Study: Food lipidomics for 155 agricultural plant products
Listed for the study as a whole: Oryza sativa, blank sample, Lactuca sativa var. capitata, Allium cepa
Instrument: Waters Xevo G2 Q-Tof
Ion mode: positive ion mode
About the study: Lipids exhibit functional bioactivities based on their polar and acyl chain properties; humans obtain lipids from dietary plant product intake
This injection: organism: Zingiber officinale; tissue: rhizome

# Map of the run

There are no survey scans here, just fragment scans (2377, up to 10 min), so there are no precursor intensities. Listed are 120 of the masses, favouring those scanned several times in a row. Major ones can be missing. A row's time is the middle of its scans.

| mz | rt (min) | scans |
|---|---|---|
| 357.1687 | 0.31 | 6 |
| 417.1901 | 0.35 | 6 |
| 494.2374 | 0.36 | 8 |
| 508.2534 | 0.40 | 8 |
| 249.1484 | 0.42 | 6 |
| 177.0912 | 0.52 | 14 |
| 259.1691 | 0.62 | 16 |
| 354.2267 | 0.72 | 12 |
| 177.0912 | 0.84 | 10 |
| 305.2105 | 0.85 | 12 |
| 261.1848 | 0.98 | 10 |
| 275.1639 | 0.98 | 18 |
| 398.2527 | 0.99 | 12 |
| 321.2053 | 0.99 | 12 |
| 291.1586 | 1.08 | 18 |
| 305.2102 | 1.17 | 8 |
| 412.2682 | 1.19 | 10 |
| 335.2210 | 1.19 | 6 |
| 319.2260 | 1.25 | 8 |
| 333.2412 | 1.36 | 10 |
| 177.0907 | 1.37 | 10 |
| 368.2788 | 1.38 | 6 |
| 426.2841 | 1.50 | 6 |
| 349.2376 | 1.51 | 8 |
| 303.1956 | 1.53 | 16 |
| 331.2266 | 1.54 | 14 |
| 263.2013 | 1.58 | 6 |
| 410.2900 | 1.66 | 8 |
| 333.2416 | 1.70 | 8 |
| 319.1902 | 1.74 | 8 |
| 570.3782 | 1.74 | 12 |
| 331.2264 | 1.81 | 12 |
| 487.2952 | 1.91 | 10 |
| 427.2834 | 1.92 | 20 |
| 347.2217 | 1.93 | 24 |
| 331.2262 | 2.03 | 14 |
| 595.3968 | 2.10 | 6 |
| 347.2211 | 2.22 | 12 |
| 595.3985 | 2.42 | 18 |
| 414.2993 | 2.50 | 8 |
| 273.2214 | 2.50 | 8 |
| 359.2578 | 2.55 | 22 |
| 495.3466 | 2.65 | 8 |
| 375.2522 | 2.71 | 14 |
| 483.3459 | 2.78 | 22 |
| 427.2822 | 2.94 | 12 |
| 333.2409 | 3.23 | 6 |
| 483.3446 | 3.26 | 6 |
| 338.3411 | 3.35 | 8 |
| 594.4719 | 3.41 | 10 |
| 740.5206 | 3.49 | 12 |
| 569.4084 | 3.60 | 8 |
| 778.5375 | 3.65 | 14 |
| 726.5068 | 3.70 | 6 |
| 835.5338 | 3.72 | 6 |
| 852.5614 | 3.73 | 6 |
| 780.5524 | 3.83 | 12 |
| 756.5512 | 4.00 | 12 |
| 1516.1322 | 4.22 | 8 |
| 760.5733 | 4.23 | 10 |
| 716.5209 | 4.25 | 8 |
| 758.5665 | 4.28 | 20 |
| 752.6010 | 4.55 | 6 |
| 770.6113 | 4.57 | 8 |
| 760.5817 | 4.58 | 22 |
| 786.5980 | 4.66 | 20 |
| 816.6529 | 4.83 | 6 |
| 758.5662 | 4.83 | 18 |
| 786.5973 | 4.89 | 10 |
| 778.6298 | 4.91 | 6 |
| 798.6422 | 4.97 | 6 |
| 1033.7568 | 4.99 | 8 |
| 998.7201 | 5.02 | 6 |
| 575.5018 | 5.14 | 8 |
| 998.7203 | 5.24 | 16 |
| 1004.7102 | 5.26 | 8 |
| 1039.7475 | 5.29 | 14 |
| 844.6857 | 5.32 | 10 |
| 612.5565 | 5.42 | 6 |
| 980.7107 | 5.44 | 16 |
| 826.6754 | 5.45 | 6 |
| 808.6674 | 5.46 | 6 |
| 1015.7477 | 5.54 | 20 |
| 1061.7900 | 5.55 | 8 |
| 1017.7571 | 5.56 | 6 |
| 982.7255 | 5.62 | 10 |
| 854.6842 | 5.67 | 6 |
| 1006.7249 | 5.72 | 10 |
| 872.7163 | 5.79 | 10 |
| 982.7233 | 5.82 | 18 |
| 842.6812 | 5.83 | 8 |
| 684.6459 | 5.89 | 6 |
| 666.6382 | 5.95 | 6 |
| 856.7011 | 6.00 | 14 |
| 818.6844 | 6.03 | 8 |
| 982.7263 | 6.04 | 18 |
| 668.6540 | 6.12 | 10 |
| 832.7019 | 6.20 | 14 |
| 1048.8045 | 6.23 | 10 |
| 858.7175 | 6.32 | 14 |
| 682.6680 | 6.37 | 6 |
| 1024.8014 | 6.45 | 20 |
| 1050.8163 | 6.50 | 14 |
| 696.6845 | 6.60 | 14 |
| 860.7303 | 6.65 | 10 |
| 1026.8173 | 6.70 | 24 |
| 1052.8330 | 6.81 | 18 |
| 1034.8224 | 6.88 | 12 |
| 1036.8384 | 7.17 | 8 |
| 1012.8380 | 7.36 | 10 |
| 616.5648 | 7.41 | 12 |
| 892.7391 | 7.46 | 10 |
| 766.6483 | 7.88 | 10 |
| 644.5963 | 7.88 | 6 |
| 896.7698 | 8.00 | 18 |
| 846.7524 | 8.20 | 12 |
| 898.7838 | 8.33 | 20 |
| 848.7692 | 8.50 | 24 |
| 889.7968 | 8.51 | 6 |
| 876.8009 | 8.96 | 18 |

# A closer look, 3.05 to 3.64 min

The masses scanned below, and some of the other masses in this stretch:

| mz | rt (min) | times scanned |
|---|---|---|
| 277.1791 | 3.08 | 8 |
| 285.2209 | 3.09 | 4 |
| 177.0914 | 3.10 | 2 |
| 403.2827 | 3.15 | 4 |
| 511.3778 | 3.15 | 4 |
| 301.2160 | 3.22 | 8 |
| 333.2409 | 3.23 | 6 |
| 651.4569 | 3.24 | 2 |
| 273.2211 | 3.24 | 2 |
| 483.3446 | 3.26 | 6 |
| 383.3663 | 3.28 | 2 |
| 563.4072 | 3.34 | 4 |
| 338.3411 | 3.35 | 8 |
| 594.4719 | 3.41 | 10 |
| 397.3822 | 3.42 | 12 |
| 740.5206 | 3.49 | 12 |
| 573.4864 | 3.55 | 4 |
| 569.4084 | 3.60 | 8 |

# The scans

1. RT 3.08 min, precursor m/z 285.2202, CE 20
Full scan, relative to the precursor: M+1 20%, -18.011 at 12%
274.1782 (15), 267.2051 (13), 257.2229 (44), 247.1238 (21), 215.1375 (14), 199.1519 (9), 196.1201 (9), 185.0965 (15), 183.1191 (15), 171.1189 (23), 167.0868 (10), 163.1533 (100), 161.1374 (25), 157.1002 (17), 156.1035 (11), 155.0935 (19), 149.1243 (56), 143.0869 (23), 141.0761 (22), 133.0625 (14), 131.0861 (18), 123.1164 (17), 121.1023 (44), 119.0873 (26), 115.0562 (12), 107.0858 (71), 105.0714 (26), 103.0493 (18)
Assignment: Tentative composition C20H29O+. Some main peaks are unassigned, so the spectrum may be mixed.

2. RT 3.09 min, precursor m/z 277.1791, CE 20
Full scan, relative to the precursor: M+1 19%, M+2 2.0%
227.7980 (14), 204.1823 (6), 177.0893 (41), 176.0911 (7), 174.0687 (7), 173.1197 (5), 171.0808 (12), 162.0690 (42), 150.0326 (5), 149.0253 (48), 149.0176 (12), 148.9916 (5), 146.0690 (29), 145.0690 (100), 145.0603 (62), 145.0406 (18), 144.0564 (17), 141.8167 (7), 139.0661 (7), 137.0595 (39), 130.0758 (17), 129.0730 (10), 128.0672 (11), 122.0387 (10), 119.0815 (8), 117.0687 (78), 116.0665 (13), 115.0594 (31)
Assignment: The ion is C17H25O3+. Some main peaks are unassigned, so the spectrum may be mixed.

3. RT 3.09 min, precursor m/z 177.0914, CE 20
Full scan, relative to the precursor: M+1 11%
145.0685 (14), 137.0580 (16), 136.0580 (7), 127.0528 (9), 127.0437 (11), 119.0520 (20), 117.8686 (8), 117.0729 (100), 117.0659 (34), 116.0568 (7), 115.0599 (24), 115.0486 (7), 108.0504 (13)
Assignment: Tentative composition C11H13O2+. May be an in-source fragment. Some main peaks are unassigned, so the spectrum may be mixed.

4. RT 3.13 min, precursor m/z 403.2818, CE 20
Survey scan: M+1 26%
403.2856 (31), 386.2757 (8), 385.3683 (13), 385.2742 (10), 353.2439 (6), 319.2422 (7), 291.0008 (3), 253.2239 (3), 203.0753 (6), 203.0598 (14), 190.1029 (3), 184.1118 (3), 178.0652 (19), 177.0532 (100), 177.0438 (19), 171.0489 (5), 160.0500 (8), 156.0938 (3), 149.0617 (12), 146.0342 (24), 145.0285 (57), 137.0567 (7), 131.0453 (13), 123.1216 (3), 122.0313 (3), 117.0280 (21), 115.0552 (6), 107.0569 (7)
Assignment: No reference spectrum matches. No confident formula. Neutral losses: H2O to 385.2742. Fragments with one fitting formula: 115.0552 C9H7+.

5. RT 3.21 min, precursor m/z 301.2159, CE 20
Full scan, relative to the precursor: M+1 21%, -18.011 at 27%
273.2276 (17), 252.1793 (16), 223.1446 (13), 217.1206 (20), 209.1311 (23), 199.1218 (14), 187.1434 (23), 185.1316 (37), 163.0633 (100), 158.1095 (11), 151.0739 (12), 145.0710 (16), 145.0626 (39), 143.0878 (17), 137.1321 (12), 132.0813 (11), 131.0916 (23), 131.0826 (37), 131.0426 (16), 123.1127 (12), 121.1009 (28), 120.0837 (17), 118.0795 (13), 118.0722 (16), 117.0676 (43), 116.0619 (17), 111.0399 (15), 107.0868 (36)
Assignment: Tentative composition C20H29O2+. A better scan would help confirm this. Some main peaks are unassigned, so the spectrum may be mixed.

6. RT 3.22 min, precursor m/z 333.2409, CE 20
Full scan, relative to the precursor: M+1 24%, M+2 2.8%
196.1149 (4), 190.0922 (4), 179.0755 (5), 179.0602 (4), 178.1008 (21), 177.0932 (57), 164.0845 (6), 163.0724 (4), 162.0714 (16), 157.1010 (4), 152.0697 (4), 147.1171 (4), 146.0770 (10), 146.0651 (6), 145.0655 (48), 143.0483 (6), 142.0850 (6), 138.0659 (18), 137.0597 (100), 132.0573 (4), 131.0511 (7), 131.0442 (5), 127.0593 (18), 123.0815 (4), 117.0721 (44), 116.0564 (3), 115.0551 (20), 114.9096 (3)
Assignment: The ion is C21H33O3+. A better scan would help confirm this. Some main peaks are unassigned, so the spectrum may be mixed.

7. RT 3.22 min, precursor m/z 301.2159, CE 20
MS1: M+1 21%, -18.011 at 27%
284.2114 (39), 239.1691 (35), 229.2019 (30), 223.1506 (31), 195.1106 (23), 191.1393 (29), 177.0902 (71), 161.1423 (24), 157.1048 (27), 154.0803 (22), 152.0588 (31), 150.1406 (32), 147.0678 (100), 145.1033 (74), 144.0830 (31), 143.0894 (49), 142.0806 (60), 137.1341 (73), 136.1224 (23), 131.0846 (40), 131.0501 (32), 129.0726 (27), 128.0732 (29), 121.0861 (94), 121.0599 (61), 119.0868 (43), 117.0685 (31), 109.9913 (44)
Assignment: Tentative composition C20H29O2+. Some main peaks are unassigned, so the spectrum may be mixed.

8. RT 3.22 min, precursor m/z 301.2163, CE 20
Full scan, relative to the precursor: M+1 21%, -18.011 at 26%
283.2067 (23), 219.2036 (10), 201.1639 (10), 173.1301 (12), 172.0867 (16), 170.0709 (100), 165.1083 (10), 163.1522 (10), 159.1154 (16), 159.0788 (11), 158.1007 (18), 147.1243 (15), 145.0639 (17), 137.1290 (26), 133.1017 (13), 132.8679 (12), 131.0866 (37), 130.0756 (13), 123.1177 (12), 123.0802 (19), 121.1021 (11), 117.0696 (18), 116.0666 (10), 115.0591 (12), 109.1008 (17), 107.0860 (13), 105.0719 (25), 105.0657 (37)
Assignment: Tentative composition C20H29O2+. Some main peaks are unassigned, so the spectrum may be mixed.

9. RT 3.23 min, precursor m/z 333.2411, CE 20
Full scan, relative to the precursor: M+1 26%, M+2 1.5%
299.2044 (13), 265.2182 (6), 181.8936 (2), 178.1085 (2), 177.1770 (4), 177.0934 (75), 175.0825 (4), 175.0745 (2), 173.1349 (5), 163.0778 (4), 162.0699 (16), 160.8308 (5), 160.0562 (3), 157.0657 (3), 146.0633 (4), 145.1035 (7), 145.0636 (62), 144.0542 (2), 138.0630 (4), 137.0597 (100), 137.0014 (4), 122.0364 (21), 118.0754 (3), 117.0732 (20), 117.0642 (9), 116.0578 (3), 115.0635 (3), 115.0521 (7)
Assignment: Likely formula C21H32O3 ([M+H]+, ion C21H33O3+). A better scan would help confirm this.
Peak formulas, by exact mass:
137.0597 C8H9O2+
145.0636 C10H9O+
265.2182 C17H29O2+ loss of C4H4O

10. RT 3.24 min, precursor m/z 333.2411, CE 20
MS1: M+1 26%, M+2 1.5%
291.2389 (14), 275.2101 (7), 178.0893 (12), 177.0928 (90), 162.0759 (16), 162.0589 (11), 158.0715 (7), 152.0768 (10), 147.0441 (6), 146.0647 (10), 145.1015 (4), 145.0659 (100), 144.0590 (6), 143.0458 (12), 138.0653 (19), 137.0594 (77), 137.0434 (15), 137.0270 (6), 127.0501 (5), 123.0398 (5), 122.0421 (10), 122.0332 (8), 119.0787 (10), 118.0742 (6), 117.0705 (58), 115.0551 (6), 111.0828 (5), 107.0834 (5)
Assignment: Likely formula C21H32O3 ([M+H]+, ion C21H33O3+). A better scan would help confirm this.
Peak formulas, by exact mass:
115.0551 C9H7+
117.0705 C9H9+
137.0594 C8H9O2+
145.0659 C10H9O+
145.1015 C11H13+
147.0441 C9H7O2+
177.0928 C11H13O2+

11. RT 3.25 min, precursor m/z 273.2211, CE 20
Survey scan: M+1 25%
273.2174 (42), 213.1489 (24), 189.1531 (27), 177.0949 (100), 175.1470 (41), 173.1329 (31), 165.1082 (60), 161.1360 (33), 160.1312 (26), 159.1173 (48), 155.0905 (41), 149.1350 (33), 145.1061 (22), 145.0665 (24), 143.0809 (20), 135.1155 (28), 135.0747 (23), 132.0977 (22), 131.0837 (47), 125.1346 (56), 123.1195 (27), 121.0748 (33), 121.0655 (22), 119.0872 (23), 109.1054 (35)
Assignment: Tentative composition C19H29O+. This spectrum alone may not be enough to confirm it. Some main peaks are unassigned, so the spectrum may be mixed.

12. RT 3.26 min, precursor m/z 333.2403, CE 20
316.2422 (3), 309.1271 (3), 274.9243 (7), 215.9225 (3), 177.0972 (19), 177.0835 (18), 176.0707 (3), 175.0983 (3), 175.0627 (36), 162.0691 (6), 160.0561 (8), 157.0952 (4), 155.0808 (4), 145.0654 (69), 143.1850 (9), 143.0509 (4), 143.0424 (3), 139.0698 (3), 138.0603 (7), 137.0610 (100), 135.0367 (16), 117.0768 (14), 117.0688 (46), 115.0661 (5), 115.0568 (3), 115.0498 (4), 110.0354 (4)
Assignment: Likely formula C21H32O3 ([M+H]+, ion C21H33O3+). Class: Phenols.
Peak formulas, by exact mass:
117.0688 C9H9+
137.0610 C8H9O2+
145.0654 C10H9O+
Possible structures for C21H34O4 [M+H-H2O]+ (probability):
10-Gingerol, CCCCCCCCCC(O)CC(=O)CCc1ccc(O)c(OC)c1 (11%)
not listed (89%)

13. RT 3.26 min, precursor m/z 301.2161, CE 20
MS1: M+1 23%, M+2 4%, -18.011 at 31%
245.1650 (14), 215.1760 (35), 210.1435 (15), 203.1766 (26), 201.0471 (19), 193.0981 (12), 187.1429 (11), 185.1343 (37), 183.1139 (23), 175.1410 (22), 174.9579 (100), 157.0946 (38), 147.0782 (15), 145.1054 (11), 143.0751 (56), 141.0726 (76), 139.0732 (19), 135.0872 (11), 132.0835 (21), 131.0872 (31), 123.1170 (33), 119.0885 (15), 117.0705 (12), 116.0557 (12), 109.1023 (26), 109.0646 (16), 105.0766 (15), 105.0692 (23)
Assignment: Tentative composition C20H29O2+. A better scan would help confirm this. Some main peaks are unassigned, so the spectrum may be mixed.

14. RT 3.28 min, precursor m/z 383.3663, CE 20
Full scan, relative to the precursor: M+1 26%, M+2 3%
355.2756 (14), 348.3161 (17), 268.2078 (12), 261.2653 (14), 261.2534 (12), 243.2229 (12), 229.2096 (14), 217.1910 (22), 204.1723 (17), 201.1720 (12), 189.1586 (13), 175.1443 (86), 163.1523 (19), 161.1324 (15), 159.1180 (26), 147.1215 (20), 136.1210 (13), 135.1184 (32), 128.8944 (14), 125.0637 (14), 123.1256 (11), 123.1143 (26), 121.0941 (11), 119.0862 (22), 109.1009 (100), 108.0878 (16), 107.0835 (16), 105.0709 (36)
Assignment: Tentative composition C28H47+. Some main peaks are unassigned, so the spectrum may be mixed.

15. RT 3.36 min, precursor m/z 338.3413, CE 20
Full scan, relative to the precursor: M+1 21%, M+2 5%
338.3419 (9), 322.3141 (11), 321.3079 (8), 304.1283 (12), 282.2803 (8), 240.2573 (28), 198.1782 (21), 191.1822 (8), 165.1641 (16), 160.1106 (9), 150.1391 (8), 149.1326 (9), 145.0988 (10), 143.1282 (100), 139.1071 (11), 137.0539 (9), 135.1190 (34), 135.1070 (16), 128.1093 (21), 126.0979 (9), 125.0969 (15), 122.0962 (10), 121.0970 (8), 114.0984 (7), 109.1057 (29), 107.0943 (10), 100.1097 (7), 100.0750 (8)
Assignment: The ion is C22H44NO+. A better scan would help confirm this. Some main peaks are unassigned, so the spectrum may be mixed.

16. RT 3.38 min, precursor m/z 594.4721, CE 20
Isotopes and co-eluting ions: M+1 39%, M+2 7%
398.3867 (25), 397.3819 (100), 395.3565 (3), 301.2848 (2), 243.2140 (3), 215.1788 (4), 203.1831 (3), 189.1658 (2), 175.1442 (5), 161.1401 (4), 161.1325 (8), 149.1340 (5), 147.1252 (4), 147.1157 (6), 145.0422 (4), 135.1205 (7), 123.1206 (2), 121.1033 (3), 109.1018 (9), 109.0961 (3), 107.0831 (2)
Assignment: Daucosterol, CCC(CCC(C)C1CCC2C3CC=C4CC(OC5OC(CO)C(O)C(O)C5O)CCC4(C)C3CCC12C)C(C)C or a close isomer (C35H60O6, [M+NH4]+). Class: Steroids and steroid derivatives.
Peak formulas, by exact mass:
109.1018 C8H13+
147.1157 C11H15+
149.1340 C11H17+
161.1325 C12H17+
215.1788 C16H23+
397.3819 C29H49+
Possible structures for C35H60O6 [M+NH4]+ (probability):
Daucosterol, CCC(CCC(C)C1CCC2C3CC=C4CC(OC5OC(CO)C(O)C(O)C5O)CCC4(C)C3CCC12C)C(C)C (34%)
CCC(CCC(C)C1CCC2(C)C3CC=C4CC(OC5OC(CO)C(O)C(O)C5O)CCC4C3CCC12C)C(C)C (6%)
CCC(CCC(C)C1CCC2C3CC=C4CC(OC5C(O)C(O)OC(CO)C5O)CCC4(C)C3CCC12C)C(C)C (4%)
CCC(CCC(C)C1CCC2C3CC=C4C(OC5OC(CO)C(O)C(O)C5O)CCCC4(C)C3CCC12C)C(C)C (4%)
not listed (52%)

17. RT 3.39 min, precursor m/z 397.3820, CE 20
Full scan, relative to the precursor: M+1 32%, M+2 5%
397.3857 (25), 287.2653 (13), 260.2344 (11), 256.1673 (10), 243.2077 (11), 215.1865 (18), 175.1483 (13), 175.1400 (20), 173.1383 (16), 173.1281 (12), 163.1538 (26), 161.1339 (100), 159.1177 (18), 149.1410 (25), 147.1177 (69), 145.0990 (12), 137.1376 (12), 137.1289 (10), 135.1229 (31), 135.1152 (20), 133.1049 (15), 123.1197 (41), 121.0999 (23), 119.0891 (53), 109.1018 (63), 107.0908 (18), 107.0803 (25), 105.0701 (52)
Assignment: Tentative composition C29H49+. May be an in-source fragment. Some main peaks are unassigned, so the spectrum may be mixed.

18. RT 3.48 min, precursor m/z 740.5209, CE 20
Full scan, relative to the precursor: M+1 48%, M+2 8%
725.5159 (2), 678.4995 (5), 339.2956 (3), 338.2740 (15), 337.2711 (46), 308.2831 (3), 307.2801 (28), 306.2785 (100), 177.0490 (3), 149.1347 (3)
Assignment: Likely LNAPE 18:2/N-18:2, CCCCCC=CCC=CCCCCCCCC(=O)NCCOP(=O)(O)OCC(O)COC(=O)CCCCCCCC=CCC=CCCCCC or a close isomer (C41H74NO8P, [M+H]+). Class: Glycerophospholipids.
Peak formulas, by exact mass:
306.2785 C20H36NO+
337.2711 C21H37O3+

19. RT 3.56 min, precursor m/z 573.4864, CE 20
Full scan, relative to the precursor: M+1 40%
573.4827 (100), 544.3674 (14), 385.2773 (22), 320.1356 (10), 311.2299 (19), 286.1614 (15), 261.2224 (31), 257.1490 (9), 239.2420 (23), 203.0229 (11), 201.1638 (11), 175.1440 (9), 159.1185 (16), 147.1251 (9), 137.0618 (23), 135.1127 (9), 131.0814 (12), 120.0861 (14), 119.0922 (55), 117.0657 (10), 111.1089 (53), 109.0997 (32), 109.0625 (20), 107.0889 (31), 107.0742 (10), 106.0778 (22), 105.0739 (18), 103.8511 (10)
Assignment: Tentative composition C37H65O4+.

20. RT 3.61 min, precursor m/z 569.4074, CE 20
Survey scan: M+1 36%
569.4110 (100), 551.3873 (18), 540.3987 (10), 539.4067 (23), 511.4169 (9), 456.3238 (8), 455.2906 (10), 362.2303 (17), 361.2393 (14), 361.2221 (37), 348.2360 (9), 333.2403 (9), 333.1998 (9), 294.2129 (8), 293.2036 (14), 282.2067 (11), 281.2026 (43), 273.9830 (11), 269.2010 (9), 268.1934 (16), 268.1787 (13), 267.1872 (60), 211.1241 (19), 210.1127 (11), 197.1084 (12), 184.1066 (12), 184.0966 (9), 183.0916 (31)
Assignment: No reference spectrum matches. Formula candidates: C33H53N4O4+, score 0.13.

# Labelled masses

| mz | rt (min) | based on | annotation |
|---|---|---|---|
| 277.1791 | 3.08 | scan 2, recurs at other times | probably C17H25O3+ (the spectrum may be mixed) (perhaps background, or a peak's tail) |
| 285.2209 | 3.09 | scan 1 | tentatively C20H29O+ (the spectrum may be mixed) |
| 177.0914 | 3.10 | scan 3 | tentatively C11H13O2+ (the spectrum may be mixed) |
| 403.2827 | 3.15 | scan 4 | unassigned |
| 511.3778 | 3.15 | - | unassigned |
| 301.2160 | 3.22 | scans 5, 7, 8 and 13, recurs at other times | tentatively C20H29O2+ (the spectrum may be mixed) (perhaps background, or a peak's tail) |
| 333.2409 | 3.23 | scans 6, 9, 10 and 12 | probably C21H32O3 [M+H]+ |
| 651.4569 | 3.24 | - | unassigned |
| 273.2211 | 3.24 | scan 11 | tentatively C19H29O+ (the spectrum may be mixed) |
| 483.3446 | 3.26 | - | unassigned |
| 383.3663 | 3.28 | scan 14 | tentatively C28H47+ (the spectrum may be mixed) |
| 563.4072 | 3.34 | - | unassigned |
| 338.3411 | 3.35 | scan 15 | probably C22H44NO+ (the spectrum may be mixed) |
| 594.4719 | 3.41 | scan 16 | Daucosterol or an isomer, C35H60O6 [M+NH4]+ |
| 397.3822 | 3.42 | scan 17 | tentatively C29H49+ (the spectrum may be mixed) |
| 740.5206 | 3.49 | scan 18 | likely LNAPE 18:2/N-18:2 or an isomer, C41H74NO8P [M+H]+ |
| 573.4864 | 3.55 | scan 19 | tentatively C37H65O4+ |
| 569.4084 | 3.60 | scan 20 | unassigned |